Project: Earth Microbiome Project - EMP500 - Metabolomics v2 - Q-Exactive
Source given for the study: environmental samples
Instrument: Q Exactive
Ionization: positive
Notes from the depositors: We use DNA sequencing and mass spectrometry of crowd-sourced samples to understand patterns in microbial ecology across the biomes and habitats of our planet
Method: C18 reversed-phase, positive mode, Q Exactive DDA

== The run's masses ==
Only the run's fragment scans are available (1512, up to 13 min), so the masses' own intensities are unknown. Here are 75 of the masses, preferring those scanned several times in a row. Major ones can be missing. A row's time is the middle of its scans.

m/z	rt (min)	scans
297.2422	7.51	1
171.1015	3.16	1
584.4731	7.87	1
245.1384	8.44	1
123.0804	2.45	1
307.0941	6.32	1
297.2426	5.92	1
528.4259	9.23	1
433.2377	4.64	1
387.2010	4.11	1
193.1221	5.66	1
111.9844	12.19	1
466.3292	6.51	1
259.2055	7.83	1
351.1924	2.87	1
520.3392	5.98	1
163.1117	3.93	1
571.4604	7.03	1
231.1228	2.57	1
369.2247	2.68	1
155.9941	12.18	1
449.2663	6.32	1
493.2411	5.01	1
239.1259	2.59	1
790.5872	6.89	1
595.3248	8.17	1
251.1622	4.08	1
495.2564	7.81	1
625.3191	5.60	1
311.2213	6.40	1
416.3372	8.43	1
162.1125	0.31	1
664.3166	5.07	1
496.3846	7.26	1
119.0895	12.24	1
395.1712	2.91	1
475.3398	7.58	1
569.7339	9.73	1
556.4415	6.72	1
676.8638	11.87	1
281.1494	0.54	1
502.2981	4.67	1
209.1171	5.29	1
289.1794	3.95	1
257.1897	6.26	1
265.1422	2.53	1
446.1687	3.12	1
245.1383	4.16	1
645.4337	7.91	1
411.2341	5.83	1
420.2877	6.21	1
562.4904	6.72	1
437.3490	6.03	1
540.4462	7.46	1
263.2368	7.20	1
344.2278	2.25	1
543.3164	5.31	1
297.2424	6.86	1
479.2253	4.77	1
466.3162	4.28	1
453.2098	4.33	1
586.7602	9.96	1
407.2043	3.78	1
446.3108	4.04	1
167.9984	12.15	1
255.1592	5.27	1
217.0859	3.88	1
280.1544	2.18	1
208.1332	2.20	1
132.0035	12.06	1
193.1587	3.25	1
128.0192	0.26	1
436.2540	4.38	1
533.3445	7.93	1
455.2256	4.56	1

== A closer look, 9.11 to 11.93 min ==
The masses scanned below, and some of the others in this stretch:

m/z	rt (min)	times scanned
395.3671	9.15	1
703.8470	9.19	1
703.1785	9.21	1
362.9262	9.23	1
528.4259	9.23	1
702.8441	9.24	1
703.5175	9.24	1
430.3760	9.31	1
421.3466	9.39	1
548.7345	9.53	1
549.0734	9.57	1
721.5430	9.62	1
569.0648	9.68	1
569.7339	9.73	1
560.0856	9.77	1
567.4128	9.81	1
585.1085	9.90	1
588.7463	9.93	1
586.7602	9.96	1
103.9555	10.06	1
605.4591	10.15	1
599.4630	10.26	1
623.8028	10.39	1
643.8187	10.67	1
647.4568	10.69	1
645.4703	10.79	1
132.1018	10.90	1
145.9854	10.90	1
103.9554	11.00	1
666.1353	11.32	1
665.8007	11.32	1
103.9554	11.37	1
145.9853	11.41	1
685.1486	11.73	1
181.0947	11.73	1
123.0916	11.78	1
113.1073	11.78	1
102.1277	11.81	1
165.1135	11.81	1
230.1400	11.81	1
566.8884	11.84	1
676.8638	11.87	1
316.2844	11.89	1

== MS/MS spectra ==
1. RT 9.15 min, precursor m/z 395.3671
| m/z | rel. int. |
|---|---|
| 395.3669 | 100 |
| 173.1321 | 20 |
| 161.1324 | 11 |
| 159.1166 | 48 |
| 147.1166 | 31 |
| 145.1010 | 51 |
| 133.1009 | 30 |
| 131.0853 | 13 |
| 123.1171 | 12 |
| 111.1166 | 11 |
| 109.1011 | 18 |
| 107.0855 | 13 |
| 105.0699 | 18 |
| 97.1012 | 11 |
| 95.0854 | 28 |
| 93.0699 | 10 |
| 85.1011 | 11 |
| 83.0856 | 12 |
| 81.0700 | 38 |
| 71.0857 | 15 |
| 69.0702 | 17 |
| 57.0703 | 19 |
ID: The ion is C29H47+.
Peak formulas, by exact mass: 57.0703: C4H9+ | 69.0702: C5H9+ | 71.0857: C5H11+ | 81.0700: C6H9+ | 83.0856: C6H11+ | 85.1011: C6H13+ | 93.0699: C7H9+ | 95.0854: C7H11+ | 97.1012: C7H13+ | 105.0699: C8H9+ | 107.0855: C8H11+ | 109.1011: C8H13+ | 111.1166: C8H15+ | 123.1171: C9H15+ | 131.0853: C10H11+ | 133.1009: C10H13+ | 145.1010: C11H13+ | 147.1166: C11H15+ | 159.1166: C12H15+ | 161.1324: C12H17+ | 173.1321: C13H17+ | 395.3669: precursor

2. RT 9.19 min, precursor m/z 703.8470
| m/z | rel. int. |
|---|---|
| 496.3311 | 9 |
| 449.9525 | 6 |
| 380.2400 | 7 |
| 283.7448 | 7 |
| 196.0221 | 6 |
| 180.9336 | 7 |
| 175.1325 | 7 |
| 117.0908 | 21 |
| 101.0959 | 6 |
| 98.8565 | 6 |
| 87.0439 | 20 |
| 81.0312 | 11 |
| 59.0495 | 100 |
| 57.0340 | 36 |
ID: Low-mass fragments fit 117.0908 C6H13O2+, 101.0959 C6H13O+, 87.0439 C4H7O2+, 59.0495 C3H7O+, 57.0340 C3H5O+. No formula scored well. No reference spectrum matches.

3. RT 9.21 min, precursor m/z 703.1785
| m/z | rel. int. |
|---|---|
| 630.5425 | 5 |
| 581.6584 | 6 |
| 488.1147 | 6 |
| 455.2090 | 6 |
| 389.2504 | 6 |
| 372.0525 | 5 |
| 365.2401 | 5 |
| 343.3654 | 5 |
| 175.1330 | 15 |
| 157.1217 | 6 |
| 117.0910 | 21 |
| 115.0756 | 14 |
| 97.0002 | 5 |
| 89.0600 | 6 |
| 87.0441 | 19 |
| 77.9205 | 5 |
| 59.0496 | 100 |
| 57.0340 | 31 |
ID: Formula only (level 4): ion C29H33F2N2O16+; adduct uncertain.
Peak formulas, by exact mass: 57.0340: C3H5O+ | 59.0496: C3H7O+ | 87.0441: C4H7O2+ | 89.0600: C4H9O2+ | 115.0756: C6H11O2+ | 117.0910: C6H13O2+ | 157.1217: C9H17O2+ | 175.1330: C9H19O3+

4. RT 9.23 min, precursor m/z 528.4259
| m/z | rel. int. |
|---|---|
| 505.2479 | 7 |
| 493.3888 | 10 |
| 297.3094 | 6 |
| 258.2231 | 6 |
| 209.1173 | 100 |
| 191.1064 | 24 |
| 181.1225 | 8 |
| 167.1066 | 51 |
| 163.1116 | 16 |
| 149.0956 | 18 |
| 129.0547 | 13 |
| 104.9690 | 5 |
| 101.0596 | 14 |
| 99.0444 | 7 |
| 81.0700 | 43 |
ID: The ion is C30H58NO6+.
Peak formulas, by exact mass: 81.0700: C6H9+ | 99.0444: C5H7O2+ | 101.0596: C5H9O2+ | 129.0547: C6H9O3+ | 149.0956: C10H13O+ | 163.1116: C11H15O+ | 167.1066: C10H15O2+ | 181.1225: C11H17O2+ | 191.1064: C12H15O2+ | 209.1173: C12H17O3+ | 493.3888: C30H53O5+ loss of H2O + NH3

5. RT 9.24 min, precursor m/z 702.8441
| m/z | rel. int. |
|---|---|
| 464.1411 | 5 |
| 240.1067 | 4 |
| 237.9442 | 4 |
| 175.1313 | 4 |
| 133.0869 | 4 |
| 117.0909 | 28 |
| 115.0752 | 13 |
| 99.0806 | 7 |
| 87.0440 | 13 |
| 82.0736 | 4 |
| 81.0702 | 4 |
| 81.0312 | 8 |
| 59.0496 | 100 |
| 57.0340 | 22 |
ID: Low-mass fragments fit 117.0909 C6H13O2+, 115.0752 C6H11O2+, 99.0806 C6H11O+, 87.0440 C4H7O2+, 59.0496 C3H7O+, 57.0340 C3H5O+. No formula scored well. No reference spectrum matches.

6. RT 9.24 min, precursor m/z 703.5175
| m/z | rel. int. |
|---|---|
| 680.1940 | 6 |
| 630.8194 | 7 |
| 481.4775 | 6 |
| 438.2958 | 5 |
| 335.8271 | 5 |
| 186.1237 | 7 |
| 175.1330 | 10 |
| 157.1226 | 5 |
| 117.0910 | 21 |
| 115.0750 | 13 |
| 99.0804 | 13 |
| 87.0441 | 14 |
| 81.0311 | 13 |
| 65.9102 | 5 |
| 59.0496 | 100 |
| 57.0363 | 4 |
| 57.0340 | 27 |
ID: Low-mass fragments fit 157.1226 C9H17O2+, 117.0910 C6H13O2+, 115.0750 C6H11O2+, 99.0804 C6H11O+, 87.0441 C4H7O2+, 59.0496 C3H7O+, 57.0340 C3H5O+. Ranked ion formulas (unconfirmed): C46H68N2NaO2+ 0.15. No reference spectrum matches.

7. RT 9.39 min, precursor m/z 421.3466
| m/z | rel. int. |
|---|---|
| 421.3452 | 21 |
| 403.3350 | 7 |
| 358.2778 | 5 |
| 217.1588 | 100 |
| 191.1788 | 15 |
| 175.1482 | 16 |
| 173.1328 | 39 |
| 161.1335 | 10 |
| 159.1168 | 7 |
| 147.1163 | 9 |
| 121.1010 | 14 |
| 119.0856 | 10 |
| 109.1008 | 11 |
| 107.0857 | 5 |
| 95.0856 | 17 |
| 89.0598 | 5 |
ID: The ion is C30H45O+. Class: Prenol lipids.
Peak formulas, by exact mass: 95.0856: C7H11+ | 107.0857: C8H11+ | 109.1008: C8H13+ | 119.0856: C9H11+ | 121.1010: C9H13+ | 147.1163: C11H15+ | 159.1168: C12H15+ | 173.1328: C13H17+ | 175.1482: C13H19+ | 191.1788: C14H23+ | 217.1588: C15H21O+ | 403.3350: C30H43+ loss of H2O | 421.3452: precursor

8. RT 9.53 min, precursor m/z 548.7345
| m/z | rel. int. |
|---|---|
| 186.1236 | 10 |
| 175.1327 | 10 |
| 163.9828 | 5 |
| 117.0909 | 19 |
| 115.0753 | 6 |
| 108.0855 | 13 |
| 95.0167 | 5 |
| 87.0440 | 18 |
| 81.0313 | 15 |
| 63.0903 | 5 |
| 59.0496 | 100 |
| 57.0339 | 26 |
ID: Low-mass fragments fit 117.0909 C6H13O2+, 115.0753 C6H11O2+, 87.0440 C4H7O2+, 59.0496 C3H7O+, 57.0339 C3H5O+. No formula scored well. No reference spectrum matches.

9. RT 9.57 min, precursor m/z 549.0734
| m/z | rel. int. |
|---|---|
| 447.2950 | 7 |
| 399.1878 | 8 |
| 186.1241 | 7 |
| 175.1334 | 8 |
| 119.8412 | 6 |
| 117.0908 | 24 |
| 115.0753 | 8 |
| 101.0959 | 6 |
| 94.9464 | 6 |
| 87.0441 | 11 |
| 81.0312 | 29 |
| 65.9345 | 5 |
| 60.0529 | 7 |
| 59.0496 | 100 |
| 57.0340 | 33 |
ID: Low-mass fragments fit 117.0908 C6H13O2+, 115.0753 C6H11O2+, 101.0959 C6H13O+, 87.0441 C4H7O2+, 59.0496 C3H7O+, 57.0340 C3H5O+. No formula scored well. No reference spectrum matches.

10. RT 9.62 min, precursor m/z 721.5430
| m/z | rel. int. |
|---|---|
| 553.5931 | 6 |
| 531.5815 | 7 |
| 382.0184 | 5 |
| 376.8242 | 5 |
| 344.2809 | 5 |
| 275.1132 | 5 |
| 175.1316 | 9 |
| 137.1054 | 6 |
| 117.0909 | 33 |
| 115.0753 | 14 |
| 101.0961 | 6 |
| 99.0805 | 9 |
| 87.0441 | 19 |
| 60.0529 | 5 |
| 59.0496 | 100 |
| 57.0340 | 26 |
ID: Low-mass fragments fit 117.0909 C6H13O2+, 115.0753 C6H11O2+, 101.0961 C6H13O+, 99.0805 C6H11O+, 87.0441 C4H7O2+, 59.0496 C3H7O+, 57.0340 C3H5O+. No formula scored well. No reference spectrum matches.

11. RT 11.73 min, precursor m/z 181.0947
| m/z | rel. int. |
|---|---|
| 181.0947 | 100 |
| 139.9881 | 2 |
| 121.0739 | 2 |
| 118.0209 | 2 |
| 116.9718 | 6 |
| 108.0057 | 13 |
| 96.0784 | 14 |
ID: C7H14N2NaO2+; most likely C7H14N2O2 as [M+Na]+. No structure assigned.
Peak formulas, by exact mass: 96.0784: C4H11NNa+ loss of C3H3NO2 | 108.0057: C3H3NNaO2+ loss of C4H11N | 121.0739: C5H10N2Na+ loss of C2H4O2 | 181.0947: precursor
Chance of each structure for C7H14N2O2 [M+Na]+: N-(diethylcarbamoyl)acetamide, CCN(CC)C(=O)NC(C)=O, p=28% | something else, p=72%

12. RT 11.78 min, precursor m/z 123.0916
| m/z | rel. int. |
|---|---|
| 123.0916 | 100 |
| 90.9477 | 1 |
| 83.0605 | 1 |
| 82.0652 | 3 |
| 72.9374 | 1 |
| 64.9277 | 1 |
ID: The ion is C7H11N2+.
Peak formulas, by exact mass: 82.0652: C5H8N+ loss of C2H3N | 83.0605: C4H7N2+ loss of C3H4 | 123.0916: precursor

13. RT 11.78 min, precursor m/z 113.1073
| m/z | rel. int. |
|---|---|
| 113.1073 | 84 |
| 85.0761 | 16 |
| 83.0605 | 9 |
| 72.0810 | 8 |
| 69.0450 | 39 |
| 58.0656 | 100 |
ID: C6H13N2+; most likely C6H12N2 as [M+H]+. No structure assigned. Class: Organonitrogen compounds.
Peak formulas, by exact mass: 58.0656: C3H8N+ loss of C3H5N | 69.0450: C3H5N2+ loss of C3H8 | 72.0810: C4H10N+ loss of C2H3N | 83.0605: C4H7N2+ loss of C2H6 | 85.0761: C4H9N2+ loss of C2H4 | 113.1073: precursor
Chance of each structure for C6H13N2 [M]+: cyanomethyl-ethyl-dimethylazanium, CC[N+](C)(C)CC#N, p=15% | something else, p=85%

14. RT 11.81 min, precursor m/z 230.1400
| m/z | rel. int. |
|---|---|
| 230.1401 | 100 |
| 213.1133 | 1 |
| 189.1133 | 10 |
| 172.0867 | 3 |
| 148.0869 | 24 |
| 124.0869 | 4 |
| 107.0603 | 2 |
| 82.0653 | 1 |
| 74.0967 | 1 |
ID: The ion is C12H16N5+.
Peak formulas, by exact mass: 74.0967: C4H12N+ loss of C8H4N4 | 82.0653: C5H8N+ loss of C7H8N4 | 107.0603: C6H7N2+ loss of C6H9N3 | 124.0869: C6H10N3+ loss of C6H6N2 | 148.0869: C8H10N3+ loss of C4H6N2 | 172.0867: C10H10N3+ loss of C2H6N2 | 189.1133: C10H13N4+ loss of C2H3N | 213.1133: C12H13N4+ loss of NH3 | 230.1401: precursor

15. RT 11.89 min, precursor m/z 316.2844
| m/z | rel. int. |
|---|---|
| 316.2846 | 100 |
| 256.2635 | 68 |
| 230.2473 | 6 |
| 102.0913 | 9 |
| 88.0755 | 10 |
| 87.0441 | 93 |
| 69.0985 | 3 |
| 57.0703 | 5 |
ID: C18H38NO3+; most likely C18H37NO3 as [M+H]+. No structure assigned.
Peak formulas, by exact mass: 57.0703: C4H9+ | 87.0441: C4H7O2+ | 88.0755: C4H10NO+ | 102.0913: C5H12NO+ | 230.2473: C14H32NO+ loss of C4H6O2 | 256.2635: C16H34NO+ loss of C2H4O2 | 316.2846: precursor
Chance of each structure for C18H37NO3 [M+H]+: 2-[dodecyl(2-hydroxyethyl)amino]ethyl acetate, CCCCCCCCCCCCN(CCO)CCOC(C)=O, p=57% | something else, p=43%

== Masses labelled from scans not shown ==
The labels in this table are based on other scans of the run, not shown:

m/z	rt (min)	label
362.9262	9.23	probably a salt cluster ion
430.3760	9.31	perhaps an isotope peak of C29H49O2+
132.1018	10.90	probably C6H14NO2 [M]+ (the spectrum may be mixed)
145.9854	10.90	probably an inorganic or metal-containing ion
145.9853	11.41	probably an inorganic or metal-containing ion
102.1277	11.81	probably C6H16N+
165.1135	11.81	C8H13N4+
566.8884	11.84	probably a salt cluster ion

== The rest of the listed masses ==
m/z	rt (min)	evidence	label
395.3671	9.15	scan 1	C29H47+
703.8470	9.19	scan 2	unknown
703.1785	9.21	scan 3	C29H33F2N2O16+
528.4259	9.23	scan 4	C30H58NO6+
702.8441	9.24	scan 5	unknown
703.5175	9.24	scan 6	unknown
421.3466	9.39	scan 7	C30H45O+
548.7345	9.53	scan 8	unknown
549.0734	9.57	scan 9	unknown
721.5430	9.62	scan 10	unknown
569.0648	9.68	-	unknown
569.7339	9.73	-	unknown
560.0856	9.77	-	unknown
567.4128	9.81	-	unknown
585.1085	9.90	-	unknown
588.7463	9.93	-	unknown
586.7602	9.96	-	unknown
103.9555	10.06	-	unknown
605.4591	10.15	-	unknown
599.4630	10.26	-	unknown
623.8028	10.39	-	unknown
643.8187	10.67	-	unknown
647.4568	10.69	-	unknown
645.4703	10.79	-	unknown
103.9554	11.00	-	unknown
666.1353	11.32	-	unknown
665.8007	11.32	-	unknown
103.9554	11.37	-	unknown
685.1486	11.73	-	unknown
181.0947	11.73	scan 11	probably C7H14N2O2 [M+Na]+
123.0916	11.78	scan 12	C7H11N2+
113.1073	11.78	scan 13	probably C6H12N2 [M+H]+
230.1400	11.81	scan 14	C12H16N5+
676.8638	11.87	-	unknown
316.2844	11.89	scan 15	probably C18H37NO3 [M+H]+